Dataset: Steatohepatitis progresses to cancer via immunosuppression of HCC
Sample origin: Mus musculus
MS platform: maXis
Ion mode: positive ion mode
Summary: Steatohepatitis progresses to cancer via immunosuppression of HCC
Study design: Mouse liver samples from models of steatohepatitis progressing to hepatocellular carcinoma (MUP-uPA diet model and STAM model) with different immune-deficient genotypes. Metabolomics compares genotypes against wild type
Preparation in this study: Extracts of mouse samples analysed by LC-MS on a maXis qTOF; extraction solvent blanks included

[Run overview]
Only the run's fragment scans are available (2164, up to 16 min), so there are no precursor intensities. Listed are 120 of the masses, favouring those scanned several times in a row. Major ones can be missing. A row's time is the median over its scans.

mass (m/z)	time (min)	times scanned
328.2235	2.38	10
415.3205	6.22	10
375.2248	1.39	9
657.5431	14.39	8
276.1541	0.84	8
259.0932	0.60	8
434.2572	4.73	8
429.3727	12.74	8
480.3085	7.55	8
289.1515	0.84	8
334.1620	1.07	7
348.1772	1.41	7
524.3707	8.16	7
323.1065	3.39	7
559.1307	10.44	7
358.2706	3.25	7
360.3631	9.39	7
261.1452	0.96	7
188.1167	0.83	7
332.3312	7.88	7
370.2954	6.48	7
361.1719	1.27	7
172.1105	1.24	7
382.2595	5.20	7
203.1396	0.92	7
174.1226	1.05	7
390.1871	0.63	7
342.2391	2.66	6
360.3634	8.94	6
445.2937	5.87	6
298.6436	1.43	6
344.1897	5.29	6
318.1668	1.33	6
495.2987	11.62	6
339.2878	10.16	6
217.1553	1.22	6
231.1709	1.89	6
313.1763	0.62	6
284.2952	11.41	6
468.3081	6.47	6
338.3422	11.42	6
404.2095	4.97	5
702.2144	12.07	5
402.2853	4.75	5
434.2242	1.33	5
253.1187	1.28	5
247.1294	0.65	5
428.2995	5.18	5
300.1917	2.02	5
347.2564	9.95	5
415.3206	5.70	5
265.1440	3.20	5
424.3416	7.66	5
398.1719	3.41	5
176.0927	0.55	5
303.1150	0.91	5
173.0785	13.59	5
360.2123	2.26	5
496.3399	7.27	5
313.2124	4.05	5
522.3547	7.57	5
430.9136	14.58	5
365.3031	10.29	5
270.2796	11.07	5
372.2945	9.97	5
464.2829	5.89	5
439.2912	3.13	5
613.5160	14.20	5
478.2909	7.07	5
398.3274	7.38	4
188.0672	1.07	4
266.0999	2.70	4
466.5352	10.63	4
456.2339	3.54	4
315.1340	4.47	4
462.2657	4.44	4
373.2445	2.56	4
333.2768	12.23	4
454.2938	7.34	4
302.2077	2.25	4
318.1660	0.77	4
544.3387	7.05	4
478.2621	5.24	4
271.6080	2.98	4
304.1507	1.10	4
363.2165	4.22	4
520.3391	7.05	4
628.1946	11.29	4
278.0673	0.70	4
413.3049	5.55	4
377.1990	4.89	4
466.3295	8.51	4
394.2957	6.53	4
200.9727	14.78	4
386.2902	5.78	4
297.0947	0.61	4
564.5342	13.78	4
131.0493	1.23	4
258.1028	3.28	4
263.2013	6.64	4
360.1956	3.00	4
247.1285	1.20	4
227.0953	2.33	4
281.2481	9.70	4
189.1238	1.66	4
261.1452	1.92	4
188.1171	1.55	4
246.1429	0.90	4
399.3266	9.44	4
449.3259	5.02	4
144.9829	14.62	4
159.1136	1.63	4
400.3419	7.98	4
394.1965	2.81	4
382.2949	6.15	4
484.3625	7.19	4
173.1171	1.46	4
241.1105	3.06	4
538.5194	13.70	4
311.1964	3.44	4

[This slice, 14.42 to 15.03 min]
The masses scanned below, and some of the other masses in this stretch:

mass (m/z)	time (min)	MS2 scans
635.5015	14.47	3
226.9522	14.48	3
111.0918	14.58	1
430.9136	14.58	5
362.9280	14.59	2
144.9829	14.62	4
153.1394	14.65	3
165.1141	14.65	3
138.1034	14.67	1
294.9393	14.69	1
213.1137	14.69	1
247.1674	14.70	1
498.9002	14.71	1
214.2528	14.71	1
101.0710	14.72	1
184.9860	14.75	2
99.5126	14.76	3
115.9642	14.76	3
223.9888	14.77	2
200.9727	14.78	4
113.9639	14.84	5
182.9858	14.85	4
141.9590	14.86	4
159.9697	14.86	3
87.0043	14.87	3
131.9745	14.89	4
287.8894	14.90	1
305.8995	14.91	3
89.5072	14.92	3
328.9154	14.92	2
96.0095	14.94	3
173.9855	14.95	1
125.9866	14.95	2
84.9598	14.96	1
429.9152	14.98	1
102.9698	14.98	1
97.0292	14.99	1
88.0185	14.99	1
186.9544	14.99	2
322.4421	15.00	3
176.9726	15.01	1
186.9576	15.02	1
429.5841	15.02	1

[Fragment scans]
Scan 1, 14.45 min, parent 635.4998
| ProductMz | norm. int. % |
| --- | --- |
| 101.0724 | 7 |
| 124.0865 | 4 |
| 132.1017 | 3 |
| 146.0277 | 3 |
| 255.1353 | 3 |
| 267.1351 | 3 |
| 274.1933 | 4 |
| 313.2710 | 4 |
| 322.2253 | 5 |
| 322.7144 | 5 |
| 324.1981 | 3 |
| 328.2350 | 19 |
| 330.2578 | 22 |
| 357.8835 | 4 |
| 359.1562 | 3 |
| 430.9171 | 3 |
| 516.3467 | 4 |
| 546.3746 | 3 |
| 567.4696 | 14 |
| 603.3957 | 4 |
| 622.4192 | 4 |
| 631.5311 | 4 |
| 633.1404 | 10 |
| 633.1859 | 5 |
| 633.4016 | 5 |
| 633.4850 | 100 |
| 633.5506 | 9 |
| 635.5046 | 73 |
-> Tentative composition C40H68NaO4+. Another ion of the same compound would help confirm this.

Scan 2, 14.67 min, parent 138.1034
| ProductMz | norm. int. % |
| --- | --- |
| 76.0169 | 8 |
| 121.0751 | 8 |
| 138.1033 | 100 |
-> C7H12N3+; most likely C7H11N3 as [M+H]+. No structure assigned. A better scan would help confirm this. Confidence 0.86.
Possible structures for C7H11N3 [M+H]+ (probability): (5-prop-2-enyl-4H-pyrazol-3-yl)methanamine, C=CCC1=NN=C(CN)C1, p=0.22 | 4,5,6,7-tetrahydro-1H-indazol-5-amine, NC1CCc2[nH]ncc2C1, p=0.04 | (2-aminophenyl)methanediamine, Nc1ccccc1C(N)N, p=0.03 | something else, p=0.71
Assigned peaks: 121.0751 C7H9N2+ (loss of NH3) | 138.1033 precursor

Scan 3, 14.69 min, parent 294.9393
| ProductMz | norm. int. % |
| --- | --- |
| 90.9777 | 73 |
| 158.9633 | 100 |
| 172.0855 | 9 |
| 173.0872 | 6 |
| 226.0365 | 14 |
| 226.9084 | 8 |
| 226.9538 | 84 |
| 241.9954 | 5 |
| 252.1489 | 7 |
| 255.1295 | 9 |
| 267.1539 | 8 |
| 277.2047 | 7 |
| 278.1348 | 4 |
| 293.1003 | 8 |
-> Reads as salt cluster ion. Confidence 0.97.

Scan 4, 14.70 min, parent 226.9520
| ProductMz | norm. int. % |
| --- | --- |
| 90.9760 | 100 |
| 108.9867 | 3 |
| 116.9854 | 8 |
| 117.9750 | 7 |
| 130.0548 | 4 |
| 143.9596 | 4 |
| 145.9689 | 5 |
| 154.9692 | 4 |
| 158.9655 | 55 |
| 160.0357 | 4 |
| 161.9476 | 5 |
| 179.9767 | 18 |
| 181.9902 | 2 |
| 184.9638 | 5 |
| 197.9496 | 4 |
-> Reads as salt cluster ion. Confidence 0.80.

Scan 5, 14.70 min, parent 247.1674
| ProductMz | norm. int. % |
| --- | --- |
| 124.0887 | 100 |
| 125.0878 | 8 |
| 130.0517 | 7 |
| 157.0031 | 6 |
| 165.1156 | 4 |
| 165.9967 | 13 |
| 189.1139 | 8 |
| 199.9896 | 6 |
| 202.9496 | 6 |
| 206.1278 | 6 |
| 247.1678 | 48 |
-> Tentative composition C12H19N6+. Confidence 0.74.
Assigned peaks: 124.0887 C6H10N3+ | 189.1139 C10H13N4+ (loss of C2H6N2) | 247.1678 precursor

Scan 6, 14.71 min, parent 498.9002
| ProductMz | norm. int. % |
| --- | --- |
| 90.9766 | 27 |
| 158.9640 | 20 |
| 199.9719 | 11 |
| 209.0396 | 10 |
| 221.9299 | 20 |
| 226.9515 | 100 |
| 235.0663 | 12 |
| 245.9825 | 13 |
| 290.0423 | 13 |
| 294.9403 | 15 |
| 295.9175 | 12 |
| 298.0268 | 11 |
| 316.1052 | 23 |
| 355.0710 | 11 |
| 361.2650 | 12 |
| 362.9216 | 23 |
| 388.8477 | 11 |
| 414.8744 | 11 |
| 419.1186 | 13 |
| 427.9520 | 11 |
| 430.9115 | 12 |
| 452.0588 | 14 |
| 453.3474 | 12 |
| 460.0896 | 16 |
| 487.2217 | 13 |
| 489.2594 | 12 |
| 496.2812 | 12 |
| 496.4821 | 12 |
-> Reads as salt cluster ion. A better scan would help confirm this. Confidence 0.77.

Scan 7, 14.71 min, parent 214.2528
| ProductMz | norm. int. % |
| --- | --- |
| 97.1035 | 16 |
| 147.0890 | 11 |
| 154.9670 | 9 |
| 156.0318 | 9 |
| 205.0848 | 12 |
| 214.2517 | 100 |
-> Ion formula C14H32N+; adduct and structure open.

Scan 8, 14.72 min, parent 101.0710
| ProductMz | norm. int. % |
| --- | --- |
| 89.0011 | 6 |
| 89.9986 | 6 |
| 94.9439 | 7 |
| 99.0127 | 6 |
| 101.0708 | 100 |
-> Tentative composition C4H9N2O+.

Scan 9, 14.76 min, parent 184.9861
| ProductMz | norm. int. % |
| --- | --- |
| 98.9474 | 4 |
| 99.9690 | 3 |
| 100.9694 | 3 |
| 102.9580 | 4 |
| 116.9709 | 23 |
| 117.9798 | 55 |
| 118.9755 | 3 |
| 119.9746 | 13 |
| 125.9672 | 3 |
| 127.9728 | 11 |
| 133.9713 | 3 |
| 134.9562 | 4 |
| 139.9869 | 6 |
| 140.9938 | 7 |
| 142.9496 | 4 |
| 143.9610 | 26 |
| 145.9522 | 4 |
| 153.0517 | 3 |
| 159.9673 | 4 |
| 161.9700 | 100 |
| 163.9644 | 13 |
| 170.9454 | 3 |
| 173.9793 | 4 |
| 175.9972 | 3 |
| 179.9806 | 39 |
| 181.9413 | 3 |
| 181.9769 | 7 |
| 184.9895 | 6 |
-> Reads as inorganic or metal-containing ion. Confidence 0.80.

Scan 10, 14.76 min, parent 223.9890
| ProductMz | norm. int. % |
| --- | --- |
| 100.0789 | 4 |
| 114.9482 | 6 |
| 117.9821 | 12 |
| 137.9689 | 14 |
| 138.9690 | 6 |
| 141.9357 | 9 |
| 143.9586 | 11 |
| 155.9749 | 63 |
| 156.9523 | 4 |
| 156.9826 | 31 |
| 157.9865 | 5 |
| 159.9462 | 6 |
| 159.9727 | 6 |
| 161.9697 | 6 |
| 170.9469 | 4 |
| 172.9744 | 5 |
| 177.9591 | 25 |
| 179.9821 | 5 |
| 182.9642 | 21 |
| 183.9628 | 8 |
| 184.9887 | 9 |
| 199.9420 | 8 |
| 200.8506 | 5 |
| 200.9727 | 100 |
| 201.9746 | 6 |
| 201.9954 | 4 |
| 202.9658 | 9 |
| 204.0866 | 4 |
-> Reads as inorganic or metal-containing ion. Confidence 0.80.

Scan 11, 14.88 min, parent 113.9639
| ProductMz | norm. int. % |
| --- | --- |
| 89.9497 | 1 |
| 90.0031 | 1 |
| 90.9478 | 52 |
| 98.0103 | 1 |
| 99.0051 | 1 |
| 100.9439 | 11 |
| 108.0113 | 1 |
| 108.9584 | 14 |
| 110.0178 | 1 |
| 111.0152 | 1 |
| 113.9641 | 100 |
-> Probably not a sample metabolite as such: iron adduct ion, FeC2H4NO+. Confidence 0.96.

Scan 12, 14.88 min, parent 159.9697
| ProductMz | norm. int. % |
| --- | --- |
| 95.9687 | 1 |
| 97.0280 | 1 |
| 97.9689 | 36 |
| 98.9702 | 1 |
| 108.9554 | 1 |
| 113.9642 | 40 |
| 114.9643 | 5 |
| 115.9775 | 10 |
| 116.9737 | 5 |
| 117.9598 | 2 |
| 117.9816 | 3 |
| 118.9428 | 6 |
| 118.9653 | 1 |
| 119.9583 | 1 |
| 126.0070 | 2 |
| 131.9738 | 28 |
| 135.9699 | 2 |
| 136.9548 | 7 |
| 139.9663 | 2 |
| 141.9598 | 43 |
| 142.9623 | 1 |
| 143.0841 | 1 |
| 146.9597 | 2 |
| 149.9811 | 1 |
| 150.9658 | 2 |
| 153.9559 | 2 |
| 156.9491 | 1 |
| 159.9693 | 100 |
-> Reads as inorganic or metal-containing ion. Confidence 0.80.

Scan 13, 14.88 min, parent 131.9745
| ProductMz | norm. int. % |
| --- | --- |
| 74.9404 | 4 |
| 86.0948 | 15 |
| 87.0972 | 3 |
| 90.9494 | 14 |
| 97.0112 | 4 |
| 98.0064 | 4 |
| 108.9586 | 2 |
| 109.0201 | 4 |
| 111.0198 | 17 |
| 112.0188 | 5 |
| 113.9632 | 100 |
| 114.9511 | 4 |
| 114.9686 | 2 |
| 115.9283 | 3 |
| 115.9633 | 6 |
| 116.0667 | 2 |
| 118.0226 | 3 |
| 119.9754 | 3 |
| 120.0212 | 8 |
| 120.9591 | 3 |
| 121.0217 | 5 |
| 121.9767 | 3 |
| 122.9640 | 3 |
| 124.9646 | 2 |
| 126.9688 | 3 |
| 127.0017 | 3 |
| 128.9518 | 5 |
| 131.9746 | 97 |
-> Reads as inorganic or metal-containing ion. Confidence 0.80.

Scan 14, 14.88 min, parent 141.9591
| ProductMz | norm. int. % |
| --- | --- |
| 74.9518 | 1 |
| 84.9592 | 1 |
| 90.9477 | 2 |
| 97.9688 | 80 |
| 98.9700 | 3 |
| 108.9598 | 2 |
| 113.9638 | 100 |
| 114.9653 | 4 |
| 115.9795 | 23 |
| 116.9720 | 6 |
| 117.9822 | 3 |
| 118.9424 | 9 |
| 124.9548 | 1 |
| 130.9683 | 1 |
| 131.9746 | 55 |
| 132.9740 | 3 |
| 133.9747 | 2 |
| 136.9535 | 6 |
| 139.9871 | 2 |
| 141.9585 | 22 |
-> Reads as inorganic or metal-containing ion. Confidence 0.80.

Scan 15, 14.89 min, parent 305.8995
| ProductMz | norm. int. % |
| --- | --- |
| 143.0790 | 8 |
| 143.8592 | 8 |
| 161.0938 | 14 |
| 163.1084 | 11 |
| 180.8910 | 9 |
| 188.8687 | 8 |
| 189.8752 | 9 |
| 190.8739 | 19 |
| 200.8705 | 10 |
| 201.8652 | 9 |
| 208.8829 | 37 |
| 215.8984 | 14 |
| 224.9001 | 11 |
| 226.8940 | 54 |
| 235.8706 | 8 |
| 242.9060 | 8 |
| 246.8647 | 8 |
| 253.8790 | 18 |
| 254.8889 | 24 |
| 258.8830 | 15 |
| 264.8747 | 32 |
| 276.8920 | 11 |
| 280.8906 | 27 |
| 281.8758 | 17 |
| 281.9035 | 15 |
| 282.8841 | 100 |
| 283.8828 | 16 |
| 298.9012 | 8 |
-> Reads as inorganic or metal-containing ion. A better scan would help confirm this. Confidence 0.77.

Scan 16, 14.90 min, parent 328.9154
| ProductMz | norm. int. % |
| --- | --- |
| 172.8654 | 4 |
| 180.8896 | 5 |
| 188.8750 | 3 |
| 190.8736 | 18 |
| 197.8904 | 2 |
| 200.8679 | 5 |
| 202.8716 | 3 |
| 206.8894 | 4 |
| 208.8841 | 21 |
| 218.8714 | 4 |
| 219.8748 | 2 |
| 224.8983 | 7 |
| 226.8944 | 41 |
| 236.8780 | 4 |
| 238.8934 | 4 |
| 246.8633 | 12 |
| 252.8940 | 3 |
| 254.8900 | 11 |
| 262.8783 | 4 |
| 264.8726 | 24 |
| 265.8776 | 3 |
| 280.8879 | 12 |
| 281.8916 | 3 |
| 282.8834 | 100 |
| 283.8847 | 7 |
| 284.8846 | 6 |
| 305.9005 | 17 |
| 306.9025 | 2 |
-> Reads as inorganic or metal-containing ion. Confidence 0.80.

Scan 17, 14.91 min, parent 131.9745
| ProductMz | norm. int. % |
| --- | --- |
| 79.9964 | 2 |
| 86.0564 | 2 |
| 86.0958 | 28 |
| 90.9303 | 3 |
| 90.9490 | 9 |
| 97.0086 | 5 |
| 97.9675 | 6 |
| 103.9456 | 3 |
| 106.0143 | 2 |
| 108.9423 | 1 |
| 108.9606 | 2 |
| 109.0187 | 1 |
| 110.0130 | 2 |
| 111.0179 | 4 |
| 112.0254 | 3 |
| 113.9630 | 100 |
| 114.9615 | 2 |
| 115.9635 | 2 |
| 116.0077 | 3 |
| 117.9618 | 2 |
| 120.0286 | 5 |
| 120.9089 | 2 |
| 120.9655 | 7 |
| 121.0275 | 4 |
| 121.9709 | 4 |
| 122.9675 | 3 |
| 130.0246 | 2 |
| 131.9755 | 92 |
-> Reads as inorganic or metal-containing ion. Confidence 0.80.

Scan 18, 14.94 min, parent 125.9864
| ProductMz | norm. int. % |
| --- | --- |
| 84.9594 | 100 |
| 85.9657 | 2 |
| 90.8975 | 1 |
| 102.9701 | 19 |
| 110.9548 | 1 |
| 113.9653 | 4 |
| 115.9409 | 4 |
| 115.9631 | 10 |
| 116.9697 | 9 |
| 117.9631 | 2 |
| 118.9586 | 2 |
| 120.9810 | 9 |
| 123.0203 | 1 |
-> Probably not a sample metabolite as such: calcium adduct ion, CaC3H4NO2+. Confidence 0.65.

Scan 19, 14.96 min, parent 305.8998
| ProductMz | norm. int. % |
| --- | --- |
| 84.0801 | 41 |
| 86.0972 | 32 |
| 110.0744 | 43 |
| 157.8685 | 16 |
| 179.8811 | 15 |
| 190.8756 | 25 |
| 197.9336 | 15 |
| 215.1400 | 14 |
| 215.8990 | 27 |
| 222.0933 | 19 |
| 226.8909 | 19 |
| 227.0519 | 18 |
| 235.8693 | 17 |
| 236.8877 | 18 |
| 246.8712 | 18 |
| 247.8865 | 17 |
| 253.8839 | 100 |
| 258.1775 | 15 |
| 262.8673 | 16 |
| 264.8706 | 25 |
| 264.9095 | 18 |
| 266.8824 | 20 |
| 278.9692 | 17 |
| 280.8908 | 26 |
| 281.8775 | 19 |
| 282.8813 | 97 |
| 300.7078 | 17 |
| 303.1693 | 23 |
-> Reads as inorganic or metal-containing ion. A better scan would help confirm this. Confidence 0.71.

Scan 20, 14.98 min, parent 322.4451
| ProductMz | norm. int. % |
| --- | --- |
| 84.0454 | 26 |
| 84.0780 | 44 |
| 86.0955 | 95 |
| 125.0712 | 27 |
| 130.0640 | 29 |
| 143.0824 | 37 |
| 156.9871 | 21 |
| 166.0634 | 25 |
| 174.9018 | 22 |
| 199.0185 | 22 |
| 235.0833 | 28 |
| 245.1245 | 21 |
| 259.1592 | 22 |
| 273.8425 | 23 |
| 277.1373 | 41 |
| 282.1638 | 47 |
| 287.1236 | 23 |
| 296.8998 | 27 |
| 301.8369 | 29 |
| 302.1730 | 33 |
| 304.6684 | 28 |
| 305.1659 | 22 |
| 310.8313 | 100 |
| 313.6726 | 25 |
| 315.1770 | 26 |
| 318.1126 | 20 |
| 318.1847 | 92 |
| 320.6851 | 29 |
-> Fragments with one fitting formula: 86.0955 C5H12N+, 84.0454 C4H6NO+. Possible markers: 86.0955 (leucine or isoleucine immonium), 84.0454 (glutamate or glutamine fragment).

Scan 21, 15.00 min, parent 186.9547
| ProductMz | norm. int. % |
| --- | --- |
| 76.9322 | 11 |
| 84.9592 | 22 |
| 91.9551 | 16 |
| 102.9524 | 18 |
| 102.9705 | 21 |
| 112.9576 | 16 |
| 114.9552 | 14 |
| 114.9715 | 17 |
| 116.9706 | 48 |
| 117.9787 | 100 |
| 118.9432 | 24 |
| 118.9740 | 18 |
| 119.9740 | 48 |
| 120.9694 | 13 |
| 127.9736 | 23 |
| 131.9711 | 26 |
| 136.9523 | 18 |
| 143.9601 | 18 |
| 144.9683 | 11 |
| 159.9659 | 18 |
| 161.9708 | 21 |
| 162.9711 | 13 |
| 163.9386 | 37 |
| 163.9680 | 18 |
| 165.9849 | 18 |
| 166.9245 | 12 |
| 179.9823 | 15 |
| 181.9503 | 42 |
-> Reads as inorganic or metal-containing ion. A better scan would help confirm this. Confidence 0.78.

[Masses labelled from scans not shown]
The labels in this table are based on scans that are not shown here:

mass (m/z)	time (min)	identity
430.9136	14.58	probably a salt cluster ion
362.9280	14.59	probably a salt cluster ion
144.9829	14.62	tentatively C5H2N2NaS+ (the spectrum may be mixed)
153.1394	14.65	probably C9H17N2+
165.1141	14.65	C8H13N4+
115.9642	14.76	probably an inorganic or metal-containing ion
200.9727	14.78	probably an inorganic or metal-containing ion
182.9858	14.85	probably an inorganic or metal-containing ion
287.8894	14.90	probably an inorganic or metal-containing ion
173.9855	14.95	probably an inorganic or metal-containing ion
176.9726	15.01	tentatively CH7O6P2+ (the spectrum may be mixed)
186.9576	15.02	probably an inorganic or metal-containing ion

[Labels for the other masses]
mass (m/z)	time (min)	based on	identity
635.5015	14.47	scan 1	tentatively C40H68NaO4+
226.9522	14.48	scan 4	probably a salt cluster ion
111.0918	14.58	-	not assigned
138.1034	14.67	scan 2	probably C7H11N3 [M+H]+
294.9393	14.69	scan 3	probably a salt cluster ion
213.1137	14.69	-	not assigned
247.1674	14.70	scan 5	tentatively C12H19N6+
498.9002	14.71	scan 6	probably a salt cluster ion
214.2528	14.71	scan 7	probably C14H32N+
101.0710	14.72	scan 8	tentatively C4H9N2O+
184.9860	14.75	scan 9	probably an inorganic or metal-containing ion
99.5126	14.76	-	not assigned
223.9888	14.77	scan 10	probably an inorganic or metal-containing ion
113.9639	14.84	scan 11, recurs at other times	probably an iron adduct ion (perhaps background, or a peak's tail)
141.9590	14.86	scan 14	probably an inorganic or metal-containing ion
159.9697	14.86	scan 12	probably an inorganic or metal-containing ion
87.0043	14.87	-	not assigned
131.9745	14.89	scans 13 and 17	probably an inorganic or metal-containing ion
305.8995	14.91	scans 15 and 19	probably an inorganic or metal-containing ion
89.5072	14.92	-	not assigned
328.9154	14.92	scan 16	probably an inorganic or metal-containing ion
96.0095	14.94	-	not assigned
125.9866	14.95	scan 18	probably a calcium adduct ion
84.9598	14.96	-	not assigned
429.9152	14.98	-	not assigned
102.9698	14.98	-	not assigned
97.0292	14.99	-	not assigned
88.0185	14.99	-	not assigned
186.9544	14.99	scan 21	probably an inorganic or metal-containing ion
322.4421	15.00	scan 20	not assigned
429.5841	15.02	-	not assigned